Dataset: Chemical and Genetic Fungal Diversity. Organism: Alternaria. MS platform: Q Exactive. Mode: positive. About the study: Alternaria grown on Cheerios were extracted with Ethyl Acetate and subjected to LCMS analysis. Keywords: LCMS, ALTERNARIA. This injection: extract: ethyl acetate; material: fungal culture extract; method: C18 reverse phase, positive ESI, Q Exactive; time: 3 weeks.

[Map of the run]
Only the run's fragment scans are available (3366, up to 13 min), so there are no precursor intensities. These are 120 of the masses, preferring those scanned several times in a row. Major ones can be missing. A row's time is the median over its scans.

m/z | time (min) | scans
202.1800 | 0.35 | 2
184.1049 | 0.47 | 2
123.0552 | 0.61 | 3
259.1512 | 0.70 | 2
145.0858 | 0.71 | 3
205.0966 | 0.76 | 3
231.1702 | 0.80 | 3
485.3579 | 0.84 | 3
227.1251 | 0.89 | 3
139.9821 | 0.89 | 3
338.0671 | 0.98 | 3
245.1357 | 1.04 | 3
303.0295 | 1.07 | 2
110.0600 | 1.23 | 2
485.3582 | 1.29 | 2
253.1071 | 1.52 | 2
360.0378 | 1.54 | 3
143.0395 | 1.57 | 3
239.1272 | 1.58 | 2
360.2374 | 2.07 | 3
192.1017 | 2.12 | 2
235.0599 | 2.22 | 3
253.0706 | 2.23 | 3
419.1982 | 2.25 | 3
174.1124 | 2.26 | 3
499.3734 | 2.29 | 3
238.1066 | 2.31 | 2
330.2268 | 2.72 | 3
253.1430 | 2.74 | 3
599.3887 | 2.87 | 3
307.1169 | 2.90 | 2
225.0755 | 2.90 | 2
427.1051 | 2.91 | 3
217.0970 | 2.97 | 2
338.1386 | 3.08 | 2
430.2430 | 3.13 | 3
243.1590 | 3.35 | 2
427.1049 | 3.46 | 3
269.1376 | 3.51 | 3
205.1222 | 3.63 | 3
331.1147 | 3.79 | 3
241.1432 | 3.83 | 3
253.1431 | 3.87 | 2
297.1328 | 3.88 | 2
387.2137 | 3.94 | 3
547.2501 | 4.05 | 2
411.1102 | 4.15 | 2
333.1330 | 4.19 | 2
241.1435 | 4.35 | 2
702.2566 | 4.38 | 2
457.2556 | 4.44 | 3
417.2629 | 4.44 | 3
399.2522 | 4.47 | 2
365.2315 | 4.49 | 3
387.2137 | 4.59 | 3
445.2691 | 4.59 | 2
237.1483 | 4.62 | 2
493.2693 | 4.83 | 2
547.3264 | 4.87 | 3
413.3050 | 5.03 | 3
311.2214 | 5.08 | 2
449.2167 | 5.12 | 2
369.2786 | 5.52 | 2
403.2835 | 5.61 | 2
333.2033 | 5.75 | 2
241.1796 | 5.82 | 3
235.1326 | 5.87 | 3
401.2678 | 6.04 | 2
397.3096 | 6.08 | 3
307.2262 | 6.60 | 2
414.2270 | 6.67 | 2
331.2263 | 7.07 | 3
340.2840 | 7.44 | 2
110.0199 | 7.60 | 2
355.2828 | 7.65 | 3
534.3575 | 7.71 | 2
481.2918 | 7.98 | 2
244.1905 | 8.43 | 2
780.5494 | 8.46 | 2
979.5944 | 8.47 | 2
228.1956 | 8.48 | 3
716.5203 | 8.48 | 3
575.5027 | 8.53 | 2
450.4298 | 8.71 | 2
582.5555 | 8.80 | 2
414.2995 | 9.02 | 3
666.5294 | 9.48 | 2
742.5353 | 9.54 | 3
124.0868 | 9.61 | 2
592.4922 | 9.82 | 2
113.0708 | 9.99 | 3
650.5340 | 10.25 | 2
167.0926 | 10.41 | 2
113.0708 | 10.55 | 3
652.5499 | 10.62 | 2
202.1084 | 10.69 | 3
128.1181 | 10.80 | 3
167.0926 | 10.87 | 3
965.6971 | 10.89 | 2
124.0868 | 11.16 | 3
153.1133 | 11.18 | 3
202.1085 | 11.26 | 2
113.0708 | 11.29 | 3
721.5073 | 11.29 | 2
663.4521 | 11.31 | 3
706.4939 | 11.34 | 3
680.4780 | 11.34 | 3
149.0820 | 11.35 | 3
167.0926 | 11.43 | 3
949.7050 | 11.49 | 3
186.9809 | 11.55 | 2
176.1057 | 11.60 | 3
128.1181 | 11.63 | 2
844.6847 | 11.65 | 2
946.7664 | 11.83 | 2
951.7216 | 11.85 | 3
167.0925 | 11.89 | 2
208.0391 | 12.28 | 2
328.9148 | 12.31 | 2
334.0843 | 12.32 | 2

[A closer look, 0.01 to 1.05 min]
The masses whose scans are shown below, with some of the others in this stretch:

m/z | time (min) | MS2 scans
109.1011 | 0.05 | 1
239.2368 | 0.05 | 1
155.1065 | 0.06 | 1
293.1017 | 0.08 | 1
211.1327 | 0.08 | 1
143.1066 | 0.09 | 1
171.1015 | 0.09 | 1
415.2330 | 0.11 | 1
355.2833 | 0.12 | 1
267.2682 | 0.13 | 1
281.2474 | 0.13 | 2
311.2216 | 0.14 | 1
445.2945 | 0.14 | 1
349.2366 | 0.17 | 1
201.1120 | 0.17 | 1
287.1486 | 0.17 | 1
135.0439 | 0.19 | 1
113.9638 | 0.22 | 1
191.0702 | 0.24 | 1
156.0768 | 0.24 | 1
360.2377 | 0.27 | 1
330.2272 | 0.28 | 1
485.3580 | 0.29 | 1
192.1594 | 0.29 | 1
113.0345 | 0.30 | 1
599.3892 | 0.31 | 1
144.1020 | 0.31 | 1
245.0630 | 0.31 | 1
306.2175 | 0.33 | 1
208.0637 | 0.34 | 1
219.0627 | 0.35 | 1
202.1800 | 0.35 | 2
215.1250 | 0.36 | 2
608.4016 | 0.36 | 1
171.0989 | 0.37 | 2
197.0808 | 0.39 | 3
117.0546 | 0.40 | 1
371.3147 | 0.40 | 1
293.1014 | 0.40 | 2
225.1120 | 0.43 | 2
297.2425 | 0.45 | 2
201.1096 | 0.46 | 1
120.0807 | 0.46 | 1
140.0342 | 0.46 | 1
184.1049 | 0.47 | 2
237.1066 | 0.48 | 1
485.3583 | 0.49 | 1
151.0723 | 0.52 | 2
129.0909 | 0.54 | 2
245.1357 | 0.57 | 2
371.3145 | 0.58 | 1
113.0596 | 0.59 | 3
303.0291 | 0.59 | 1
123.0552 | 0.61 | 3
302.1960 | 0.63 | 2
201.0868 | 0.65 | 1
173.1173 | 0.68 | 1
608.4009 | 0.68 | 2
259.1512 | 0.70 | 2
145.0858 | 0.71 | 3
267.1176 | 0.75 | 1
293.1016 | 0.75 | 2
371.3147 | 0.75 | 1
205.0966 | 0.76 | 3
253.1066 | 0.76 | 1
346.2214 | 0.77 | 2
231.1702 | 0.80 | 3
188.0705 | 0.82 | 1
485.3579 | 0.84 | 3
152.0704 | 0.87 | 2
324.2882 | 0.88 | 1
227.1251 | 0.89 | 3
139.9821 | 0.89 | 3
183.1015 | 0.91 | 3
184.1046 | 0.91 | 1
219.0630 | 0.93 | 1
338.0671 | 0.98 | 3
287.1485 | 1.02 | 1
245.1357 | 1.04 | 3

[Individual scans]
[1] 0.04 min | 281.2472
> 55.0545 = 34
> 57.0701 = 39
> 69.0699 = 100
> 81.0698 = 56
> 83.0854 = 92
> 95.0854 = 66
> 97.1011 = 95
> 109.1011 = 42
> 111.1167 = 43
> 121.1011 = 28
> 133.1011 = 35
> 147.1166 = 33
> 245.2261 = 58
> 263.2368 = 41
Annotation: Fragments: 97.1011 C7H13+, 83.0854 C6H11+, 69.0699 C5H9+. Ion formula C18H33O2+; adduct and structure open.

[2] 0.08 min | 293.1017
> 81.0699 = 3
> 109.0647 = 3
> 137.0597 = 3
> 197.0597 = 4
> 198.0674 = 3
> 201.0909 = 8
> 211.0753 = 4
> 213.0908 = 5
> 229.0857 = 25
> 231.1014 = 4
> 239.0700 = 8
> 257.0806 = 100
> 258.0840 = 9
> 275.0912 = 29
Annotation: Fragments: 275.0912 C15H15O5+, 257.0806 C15H13O4+, 229.0857 C14H13O3+, 201.0909 C13H13O2+. Tentative: Altenuene (C15H16O6, [M+H]+), COc1cc(O)c2c(c1)C1=CC(O)C(O)CC1(C)OC2=O, or a close isomer.

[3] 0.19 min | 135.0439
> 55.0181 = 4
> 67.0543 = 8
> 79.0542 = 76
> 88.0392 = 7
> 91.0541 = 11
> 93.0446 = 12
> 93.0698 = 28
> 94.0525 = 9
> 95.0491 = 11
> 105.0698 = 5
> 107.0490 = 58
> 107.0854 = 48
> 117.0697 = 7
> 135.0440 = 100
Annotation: Fragment formulas: 107.0490 C7H7O+, 79.0542 C6H7+. Ion formula C8H7O2+; adduct and structure open.

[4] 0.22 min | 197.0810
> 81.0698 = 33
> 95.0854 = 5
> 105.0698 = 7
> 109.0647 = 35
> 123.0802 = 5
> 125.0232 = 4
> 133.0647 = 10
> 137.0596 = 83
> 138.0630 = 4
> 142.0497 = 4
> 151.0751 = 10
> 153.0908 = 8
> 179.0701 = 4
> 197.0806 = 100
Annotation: Fragments: 151.0751 C9H11O2+, 137.0596 C8H9O2+, 133.0647 C9H9O+, 123.0802 C8H11O+, 109.0647 C7H9O+, 81.0698 C6H9+. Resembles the [M+H]+ spectrum of Terrein (CCCC1CC(=O)C(=O)C1=O, m/z 155.0703); the precursor differs by +C2H2O. Ion C10H13O4+, neutral C10H12O4. Probably an acetyl group added; the site is not known. The formula is firmer than the structure.

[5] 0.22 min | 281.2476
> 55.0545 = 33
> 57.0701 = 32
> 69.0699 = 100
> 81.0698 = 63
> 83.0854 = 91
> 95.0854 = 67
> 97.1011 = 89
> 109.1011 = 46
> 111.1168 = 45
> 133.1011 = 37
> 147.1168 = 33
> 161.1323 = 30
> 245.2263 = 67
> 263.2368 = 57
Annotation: Assigned ions: 97.1011 C7H13+, 95.0854 C7H11+, 83.0854 C6H11+, 69.0699 C5H9+. Ion formula C18H33O2+; adduct and structure open. Likely class: Fatty Acyls.

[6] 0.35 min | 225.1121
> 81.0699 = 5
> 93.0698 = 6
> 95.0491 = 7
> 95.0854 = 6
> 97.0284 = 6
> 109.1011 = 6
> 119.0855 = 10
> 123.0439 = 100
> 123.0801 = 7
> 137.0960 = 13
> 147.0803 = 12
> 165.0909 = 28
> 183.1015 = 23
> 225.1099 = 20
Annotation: Peaks explained: 183.1015 C10H15O3+, 165.0909 C10H13O2+, 123.0439 C7H7O2+. Ion formula C12H17O4+; adduct and structure open.

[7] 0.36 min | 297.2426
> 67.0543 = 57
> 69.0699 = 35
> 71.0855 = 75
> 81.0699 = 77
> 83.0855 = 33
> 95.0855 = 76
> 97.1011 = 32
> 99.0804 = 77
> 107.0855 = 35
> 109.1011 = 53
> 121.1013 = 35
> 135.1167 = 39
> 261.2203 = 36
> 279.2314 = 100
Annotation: Fragment formulas: 279.2314 C18H31O2+, 81.0699 C6H9+. Ion formula C18H33O3+; adduct and structure open.

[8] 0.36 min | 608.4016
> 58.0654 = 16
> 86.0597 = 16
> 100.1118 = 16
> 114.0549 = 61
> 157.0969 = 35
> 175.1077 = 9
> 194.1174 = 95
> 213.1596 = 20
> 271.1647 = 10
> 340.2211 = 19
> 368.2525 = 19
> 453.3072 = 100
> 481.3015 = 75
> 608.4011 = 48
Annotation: Assigned ions: 481.3015 C24H41N4O6+, 453.3072 C23H41N4O5+, 213.1596 C11H21N2O2+, 194.1174 C11H16NO2+, 157.0969 C7H13N2O2+, 114.0549 C5H8NO2+. Likely formula C31H53N5O7 ([M+H]+, ion C31H54N5O7+). Likely class: Peptidomimetics.
Structure candidates for C31H53N5O7 [M+H]+, most likely first: CCC(C)C1NC(=O)C2CCCN2C(=O)C(C(C)CC)OC(=O)CCNC(=O)C(C)N(C)C(=O)C(C(C)CC)N(C)C1=O (7%); CCC(C)C1N=C(O)C2CCCN2C(=O)C(CC(C)C)OC(=O)CCN=C(O)C(C)N(C)C(=O)C(C(C)CC)N(C)C1=O (6%); none of these (87%)

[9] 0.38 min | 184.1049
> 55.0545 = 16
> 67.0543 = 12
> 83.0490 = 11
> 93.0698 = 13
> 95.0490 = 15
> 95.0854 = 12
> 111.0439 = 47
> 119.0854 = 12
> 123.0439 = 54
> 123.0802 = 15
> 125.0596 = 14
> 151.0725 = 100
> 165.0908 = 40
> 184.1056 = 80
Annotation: Likely formula C10H14O3 ([M+H]+, ion C10H15O3+). What was isolated is the M+1 isotope of that ion.

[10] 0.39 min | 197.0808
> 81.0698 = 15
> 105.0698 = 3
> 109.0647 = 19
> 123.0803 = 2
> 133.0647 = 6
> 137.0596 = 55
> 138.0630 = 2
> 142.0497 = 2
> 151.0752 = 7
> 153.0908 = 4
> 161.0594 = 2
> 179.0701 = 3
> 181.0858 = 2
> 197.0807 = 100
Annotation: Fragment formulas: 179.0701 C10H11O3+, 151.0752 C9H11O2+, 137.0596 C8H9O2+, 133.0647 C9H9O+, 109.0647 C7H9O+, 81.0698 C6H9+. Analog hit: Terrein | CCCC1CC(=O)C(=O)C1=O | [M+H]+ | delta +42.0106 | +C2H2O. So [M+H]+ of C10H12O4. Probably an acetyl group added; the site is not known. The link is tentative.

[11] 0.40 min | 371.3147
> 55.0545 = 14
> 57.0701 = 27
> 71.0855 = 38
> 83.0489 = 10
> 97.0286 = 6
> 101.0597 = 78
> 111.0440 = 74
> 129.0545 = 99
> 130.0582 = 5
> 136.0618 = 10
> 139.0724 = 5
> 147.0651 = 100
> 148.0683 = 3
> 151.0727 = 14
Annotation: Assigned product ions: 147.0651 C6H11O4+, 129.0545 C6H9O3+, 101.0597 C5H9O2+. Putatively Di(2-ethylhexyl) adipate (C22H42O4, [M+H]+): O(CC(CC)CCCC)C(=O)CCCCC(=O)OCC(CC)CCCC

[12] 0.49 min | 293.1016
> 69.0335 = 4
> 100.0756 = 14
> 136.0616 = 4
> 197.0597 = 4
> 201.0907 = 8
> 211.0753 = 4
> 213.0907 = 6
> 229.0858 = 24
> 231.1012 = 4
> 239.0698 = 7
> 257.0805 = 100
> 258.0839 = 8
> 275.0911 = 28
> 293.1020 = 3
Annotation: Peaks explained: 275.0911 C15H15O5+, 257.0805 C15H13O4+, 239.0698 C15H11O3+, 229.0858 C14H13O3+, 213.0907 C14H13O2+, 201.0907 C13H13O2+. Altenuene, COc1cc(O)c2c(c1)C1=CC(O)C(O)CC1(C)OC2=O; C15H16O6, [M+H]+. No standard was run.
Structure candidates for C15H16O6 [M+H]+, most likely first: Altenuene, COc1cc(O)c2c(c1)C1=CC(O)C(O)CC1(C)OC2=O (92%); none of these (8%)

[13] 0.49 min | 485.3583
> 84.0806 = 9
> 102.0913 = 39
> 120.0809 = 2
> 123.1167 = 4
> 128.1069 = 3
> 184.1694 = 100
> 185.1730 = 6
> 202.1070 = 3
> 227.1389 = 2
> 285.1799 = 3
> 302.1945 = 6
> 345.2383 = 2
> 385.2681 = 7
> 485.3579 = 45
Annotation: Assigned product ions: 184.1694 C11H22NO+, 102.0913 C5H12NO+, 84.0806 C5H10N+. Likely formula C26H48N2O6 ([M+H]+, ion C26H49N2O6+).
Structure candidates for C26H48N2O6 [M+H]+, most likely first: CC1(C)CC(OC(=O)CCC(=O)OC2CC(C)(C)N(CCO)C(C)(C)C2)CC(C)(C)N1CCO (49%); CCON1C(C)(C)CC(OC(=O)CCC(=O)OC2CC(C)(C)N(OCC)C(C)(C)C2)CC1(C)C (5%); none of these (46%)

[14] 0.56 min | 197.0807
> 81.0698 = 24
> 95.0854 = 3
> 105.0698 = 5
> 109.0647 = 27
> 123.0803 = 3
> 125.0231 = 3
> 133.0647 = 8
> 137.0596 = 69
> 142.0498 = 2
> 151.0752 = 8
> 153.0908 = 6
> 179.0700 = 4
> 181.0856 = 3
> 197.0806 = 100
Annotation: Assigned product ions: 137.0596 C8H9O2+, 109.0647 C7H9O+, 81.0698 C6H9+. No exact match. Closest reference: Terrein, CCCC1CC(=O)C(=O)C1=O ([M+H]+ 155.0703), shifted by +42.0106 (+C2H2O). Ion C10H13O4+, neutral C10H12O4. Probably an acetyl group added; the site is not known. Treat the relationship as a lead only.

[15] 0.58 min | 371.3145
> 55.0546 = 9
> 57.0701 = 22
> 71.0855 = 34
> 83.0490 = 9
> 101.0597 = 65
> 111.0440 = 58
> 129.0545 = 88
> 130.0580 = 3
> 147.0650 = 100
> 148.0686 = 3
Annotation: Peaks explained: 147.0650 C6H11O4+, 129.0545 C6H9O3+, 111.0440 C6H7O2+, 101.0597 C5H9O2+. [M+H]+ of Di(2-ethylhexyl) adipate (C22H42O4); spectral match. CCCCC(CC)COC(=O)CCCCC(=O)OCC(CC)CCCC

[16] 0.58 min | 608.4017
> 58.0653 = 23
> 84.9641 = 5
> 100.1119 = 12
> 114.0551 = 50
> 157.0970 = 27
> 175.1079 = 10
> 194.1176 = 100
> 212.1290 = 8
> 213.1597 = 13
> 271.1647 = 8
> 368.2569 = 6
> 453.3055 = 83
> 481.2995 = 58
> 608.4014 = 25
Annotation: Fragment formulas: 453.3055 C23H41N4O5+, 194.1176 C11H16NO2+, 157.0970 C7H13N2O2+, 114.0551 C5H8NO2+. Likely formula C31H53N5O7 ([M+H]+, ion C31H54N5O7+).
Structure candidates for C31H53N5O7 [M+H]+, most likely first: CCC(C)C1NC(=O)C2CCCN2C(=O)C(C(C)CC)OC(=O)CCNC(=O)C(C)N(C)C(=O)C(C(C)CC)N(C)C1=O (7%); CCC(C)C1N=C(O)C2CCCN2C(=O)C(CC(C)C)OC(=O)CCN=C(O)C(C)N(C)C(=O)C(C(C)CC)N(C)C1=O (6%); none of these (87%)

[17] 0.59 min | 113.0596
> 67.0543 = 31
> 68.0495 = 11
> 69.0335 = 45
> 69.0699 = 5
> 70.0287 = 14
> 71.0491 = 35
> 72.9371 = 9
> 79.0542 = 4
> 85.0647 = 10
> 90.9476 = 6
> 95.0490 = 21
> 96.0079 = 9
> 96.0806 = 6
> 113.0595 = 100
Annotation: Assigned product ions: 71.0491 C4H7O+, 69.0335 C4H5O+, 67.0543 C5H7+. Ion formula C6H9O2+; adduct and structure open.
Structure candidates for C6H10O3 [M+H-H2O]+, most likely first: (Hydroxyethyl)methacrylate, C=C(C)C(=O)OCCO (14%); none of these (86%)

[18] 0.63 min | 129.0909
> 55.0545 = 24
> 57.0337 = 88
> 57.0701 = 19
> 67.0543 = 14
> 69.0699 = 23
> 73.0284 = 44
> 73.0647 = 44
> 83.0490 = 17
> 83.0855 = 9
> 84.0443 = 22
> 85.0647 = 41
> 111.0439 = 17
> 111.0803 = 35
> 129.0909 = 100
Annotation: Assigned product ions: 73.0647 C4H9O+, 73.0284 C3H5O2+, 57.0337 C3H5O+. Ion formula C7H13O2+; adduct and structure open.

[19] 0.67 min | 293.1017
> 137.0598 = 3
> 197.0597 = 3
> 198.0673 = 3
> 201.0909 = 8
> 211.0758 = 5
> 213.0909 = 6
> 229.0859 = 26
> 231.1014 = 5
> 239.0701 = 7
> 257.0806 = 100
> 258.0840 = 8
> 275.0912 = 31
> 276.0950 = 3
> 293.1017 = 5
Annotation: Neutral losses: H2O (water) to 275.0912, H4O2 (two waters) to 257.0806. C15H16O6, seen as [M+H]+. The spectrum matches Altenuene, COc1cc(O)c2c(c1)C1=CC(O)C(O)CC1(C)OC2=O (MSI level 2).

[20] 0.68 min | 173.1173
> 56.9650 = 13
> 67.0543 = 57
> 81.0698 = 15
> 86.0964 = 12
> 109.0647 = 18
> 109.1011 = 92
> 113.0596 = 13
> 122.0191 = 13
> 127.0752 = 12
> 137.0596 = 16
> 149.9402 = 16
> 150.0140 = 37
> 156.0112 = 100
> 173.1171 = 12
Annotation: Neutral losses: C2H6O to 127.0752, CH2O2 + H2O to 109.1011. By mass alone: 127.0752 C7H11O2+, 113.0596 C6H9O2+, 109.1011 C8H13+, 81.0698 C6H9+, 67.0543 C5H7+.

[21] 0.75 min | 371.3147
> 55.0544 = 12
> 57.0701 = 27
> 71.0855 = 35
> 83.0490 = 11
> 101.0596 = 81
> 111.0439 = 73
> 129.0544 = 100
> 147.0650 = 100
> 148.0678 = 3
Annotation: Peaks explained: 147.0650 C6H11O4+, 129.0544 C6H9O3+. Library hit: Di(2-ethylhexyl) adipate; C22H42O4; [M+H]+; C(CC)CC(CC)COC(=O)CCCCC(=O)OCC(CC)CCCC. A positional isomer or stereoisomer could give the same spectrum.

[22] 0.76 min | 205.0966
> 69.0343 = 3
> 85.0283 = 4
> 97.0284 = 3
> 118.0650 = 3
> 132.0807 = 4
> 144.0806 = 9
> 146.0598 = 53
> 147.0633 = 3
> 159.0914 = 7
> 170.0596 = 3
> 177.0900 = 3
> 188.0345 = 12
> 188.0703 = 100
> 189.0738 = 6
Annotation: Losses: H3N (ammonia) to 188.0703. Formula C11H12N2O2, ion [M+H]+. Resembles Tryptophan (C(=O)(O)C(N)Cc1c[nH]c2ccccc12) but not peak for peak; possibly an isomer. The spectrum does not separate it from O=C(O)CNCc1c[nH]c2ccccc12.

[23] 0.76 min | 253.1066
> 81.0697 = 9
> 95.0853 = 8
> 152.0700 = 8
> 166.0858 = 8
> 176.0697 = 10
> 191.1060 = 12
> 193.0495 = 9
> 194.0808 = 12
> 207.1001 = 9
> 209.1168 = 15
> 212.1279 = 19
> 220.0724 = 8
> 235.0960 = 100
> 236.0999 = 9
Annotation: Assigned ions: 235.0960 C13H15O4+, 209.1168 C12H17O3+, 191.1060 C12H15O2+, 81.0697 C6H9+. Likely formula C13H16O5 ([M+H]+, ion C13H17O5+).

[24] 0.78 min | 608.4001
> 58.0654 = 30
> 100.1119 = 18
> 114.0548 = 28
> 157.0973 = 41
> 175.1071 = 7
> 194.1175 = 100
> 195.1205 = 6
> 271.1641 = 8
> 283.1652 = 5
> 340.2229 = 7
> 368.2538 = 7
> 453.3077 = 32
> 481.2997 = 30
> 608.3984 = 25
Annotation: Assigned product ions: 453.3077 C23H41N4O5+, 194.1175 C11H16NO2+, 157.0973 C7H13N2O2+, 58.0654 C3H8N+. Likely formula C31H53N5O7 ([M+H]+, ion C31H54N5O7+). Likely class: Peptidomimetics.
Structure candidates for C31H53N5O7 [M+H]+, most likely first: CCC(C)C1NC(=O)C2CCCN2C(=O)C(C(C)CC)OC(=O)CCNC(=O)C(C)N(C)C(=O)C(C(C)CC)N(C)C1=O (7%); CCC(C)C1N=C(O)C2CCCN2C(=O)C(CC(C)C)OC(=O)CCN=C(O)C(C)N(C)C(=O)C(C(C)CC)N(C)C1=O (6%); none of these (87%)

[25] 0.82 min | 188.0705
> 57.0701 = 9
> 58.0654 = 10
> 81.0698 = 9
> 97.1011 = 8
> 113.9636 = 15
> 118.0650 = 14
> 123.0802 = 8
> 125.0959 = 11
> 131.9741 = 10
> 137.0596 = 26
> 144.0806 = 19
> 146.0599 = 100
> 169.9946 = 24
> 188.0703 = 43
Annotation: Appears at about the same time as scan 22, and the two masses fit one molecule, C11H12N2O2, as [M+H]+ there and [M+H-NH3]+ here. That would make the ion C11H10NO2+.

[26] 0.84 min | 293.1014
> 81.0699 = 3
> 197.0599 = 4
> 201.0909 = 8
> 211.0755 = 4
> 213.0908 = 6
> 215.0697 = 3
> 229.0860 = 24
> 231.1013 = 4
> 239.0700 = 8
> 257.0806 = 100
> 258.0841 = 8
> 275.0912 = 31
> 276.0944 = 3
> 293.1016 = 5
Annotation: Fragment formulas: 275.0912 C15H15O5+, 257.0806 C15H13O4+. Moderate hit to Altenuene, COc1cc(O)c2c(c1)C1=CC(O)C(O)CC1(C)OC2=O; C15H16O6 as [M+H]+. The formula is firmer than the structure.

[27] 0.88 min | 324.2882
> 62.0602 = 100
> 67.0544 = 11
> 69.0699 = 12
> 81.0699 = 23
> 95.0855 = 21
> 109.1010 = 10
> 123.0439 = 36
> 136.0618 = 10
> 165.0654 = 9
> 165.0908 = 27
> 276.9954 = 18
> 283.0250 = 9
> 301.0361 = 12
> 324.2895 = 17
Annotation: Peaks explained: 165.0908 C10H13O2+, 123.0439 C7H7O2+, 95.0855 C7H11+, 81.0699 C6H9+, 69.0699 C5H9+, 62.0602 C2H8NO+. Lipid: NAE 18:2 (C20H37NO2, [M+H]+). The chain is known only by its carbons and double bonds.

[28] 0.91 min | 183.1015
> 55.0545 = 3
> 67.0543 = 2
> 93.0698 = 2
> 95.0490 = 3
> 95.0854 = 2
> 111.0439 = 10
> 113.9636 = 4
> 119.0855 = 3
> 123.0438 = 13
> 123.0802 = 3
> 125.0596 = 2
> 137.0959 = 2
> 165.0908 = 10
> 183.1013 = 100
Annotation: Fragments: 165.0908 C10H13O2+, 123.0438 C7H7O2+, 111.0439 C6H7O2+, 55.0545 C4H7+. Ion formula C10H15O3+; adduct and structure open.

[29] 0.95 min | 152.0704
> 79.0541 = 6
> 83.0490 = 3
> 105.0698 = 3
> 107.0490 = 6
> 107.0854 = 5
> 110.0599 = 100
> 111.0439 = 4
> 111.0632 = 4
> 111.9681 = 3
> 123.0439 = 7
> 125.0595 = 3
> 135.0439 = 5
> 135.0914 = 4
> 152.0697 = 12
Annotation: Assigned product ions: 135.0439 C8H7O2+, 123.0439 C7H7O2+, 110.0599 C6H8NO+, 107.0490 C7H7O+, 79.0541 C6H7+. Ion formula C8H10NO2+; adduct and structure open.

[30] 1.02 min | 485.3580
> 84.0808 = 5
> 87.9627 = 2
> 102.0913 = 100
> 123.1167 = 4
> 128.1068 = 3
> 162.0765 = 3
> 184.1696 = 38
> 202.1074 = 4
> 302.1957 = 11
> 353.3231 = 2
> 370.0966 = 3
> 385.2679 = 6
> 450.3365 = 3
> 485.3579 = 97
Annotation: Assigned ions: 385.2679 C20H37N2O5+, 302.1957 C15H28NO5+, 184.1696 C11H22NO+, 102.0913 C5H12NO+. Likely formula C26H48N2O6 ([M+H]+, ion C26H49N2O6+).
Structure candidates for C26H48N2O6 [M+H]+, most likely first: CC1(C)CC(OC(=O)CCC(=O)OC2CC(C)(C)N(CCO)C(C)(C)C2)CC(C)(C)N1CCO (49%); CCON1C(C)(C)CC(OC(=O)CCC(=O)OC2CC(C)(C)N(OCC)C(C)(C)C2)CC1(C)C (5%); none of these (46%)

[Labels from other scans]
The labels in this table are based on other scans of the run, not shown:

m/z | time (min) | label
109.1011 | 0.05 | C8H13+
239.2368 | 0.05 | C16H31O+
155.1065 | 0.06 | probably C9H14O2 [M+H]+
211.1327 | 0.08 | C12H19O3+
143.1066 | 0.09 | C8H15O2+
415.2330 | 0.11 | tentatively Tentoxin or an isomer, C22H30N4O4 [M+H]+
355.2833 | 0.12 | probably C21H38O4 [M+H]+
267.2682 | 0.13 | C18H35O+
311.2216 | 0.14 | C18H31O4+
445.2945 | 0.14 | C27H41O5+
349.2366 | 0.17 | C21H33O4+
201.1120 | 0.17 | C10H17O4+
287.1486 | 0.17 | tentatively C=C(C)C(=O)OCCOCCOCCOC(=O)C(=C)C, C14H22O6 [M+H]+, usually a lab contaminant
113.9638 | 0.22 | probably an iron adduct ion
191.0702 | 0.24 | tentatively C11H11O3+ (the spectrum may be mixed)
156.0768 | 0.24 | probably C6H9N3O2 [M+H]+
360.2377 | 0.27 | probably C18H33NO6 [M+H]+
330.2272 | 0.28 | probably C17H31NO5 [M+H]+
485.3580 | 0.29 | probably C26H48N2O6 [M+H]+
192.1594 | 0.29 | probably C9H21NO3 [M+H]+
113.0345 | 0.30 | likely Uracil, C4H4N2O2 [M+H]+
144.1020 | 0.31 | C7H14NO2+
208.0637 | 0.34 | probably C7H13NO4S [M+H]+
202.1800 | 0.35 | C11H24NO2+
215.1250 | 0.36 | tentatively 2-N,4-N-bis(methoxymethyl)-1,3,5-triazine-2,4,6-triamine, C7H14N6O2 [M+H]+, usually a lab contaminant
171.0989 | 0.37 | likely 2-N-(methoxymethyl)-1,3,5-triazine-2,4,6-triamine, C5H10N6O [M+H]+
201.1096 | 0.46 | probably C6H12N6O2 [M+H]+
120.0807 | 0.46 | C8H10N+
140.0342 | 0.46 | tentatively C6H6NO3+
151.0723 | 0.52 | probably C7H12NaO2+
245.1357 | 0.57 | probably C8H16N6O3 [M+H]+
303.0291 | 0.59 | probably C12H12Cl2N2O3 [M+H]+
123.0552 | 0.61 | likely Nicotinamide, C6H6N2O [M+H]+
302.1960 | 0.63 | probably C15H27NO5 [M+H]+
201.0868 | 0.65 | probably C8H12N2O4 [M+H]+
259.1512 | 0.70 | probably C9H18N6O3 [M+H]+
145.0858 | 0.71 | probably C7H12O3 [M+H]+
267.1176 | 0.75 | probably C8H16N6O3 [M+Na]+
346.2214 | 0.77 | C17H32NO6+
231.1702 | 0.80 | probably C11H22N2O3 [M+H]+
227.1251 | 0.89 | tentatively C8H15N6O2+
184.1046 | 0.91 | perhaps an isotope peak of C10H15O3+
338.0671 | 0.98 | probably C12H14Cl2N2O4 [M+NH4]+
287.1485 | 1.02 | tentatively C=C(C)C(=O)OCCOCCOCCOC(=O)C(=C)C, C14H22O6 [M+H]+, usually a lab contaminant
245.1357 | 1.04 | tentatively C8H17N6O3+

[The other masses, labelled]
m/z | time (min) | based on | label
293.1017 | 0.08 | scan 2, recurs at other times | tentatively Altenuene or an isomer, C15H16O6 [M+H]+ (perhaps background, or a peak's tail)
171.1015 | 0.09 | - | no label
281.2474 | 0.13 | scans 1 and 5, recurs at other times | C18H33O2+ (perhaps background, or a peak's tail)
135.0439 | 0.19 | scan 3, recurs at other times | C8H7O2+ (perhaps background, or a peak's tail)
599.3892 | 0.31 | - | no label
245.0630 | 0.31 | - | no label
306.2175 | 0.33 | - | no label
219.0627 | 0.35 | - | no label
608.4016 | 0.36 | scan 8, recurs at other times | probably C31H53N5O7 [M+H]+ (perhaps background, or a peak's tail)
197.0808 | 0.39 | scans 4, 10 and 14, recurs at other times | probably C10H12O4 [M+H]+ (perhaps background, or a peak's tail)
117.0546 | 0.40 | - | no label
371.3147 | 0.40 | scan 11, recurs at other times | putatively Di(2-ethylhexyl) adipate, C22H42O4 [M+H]+, usually a lab contaminant (perhaps background, or a peak's tail)
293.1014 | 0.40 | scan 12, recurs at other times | Altenuene, C15H16O6 [M+H]+ (perhaps background, or a peak's tail)
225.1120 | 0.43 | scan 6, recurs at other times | C12H17O4+ (perhaps background, or a peak's tail)
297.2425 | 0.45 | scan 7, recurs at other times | C18H33O3+ (perhaps background, or a peak's tail)
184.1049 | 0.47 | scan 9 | perhaps an isotope peak of C10H15O3+
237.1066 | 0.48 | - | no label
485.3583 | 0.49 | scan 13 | probably C26H48N2O6 [M+H]+
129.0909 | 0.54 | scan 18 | C7H13O2+
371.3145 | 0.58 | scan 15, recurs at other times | putatively Di(2-ethylhexyl) adipate, C22H42O4 [M+H]+, usually a lab contaminant (perhaps background, or a peak's tail)
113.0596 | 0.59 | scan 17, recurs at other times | C6H9O2+ (perhaps background, or a peak's tail)
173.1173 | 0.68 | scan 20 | no label
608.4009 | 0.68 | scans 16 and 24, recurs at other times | probably C31H53N5O7 [M+H]+ (perhaps background, or a peak's tail)
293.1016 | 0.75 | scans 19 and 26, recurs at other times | putatively Altenuene, C15H16O6 [M+H]+ (perhaps background, or a peak's tail)
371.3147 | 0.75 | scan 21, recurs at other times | putatively Di(2-ethylhexyl) adipate, C22H42O4 [M+H]+, usually a lab contaminant (perhaps background, or a peak's tail)
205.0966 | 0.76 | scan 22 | tentatively Tryptophan or an isomer, C11H12N2O2 [M+H]+
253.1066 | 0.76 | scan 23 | probably C13H16O5 [M+H]+
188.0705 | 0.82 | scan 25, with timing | probably [M+H-NH3]+ of the molecule that gives 205.0966 (tentatively Tryptophan or an isomer)
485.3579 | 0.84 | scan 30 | probably C26H48N2O6 [M+H]+
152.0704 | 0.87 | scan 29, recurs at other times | C8H10NO2+ (perhaps background, or a peak's tail)
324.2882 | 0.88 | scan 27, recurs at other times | NAE 18:2, C20H37NO2 [M+H]+ (perhaps background, or a peak's tail)
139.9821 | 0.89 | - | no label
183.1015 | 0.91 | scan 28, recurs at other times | C10H15O3+ (perhaps background, or a peak's tail)
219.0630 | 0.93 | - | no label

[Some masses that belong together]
- At 0.76 min, 2 masses probably come from one molecule, tentatively Tryptophan or an isomer (C11H12N2O2): 205.0966 [M+H]+ and 188.0705 [M+H-NH3]+.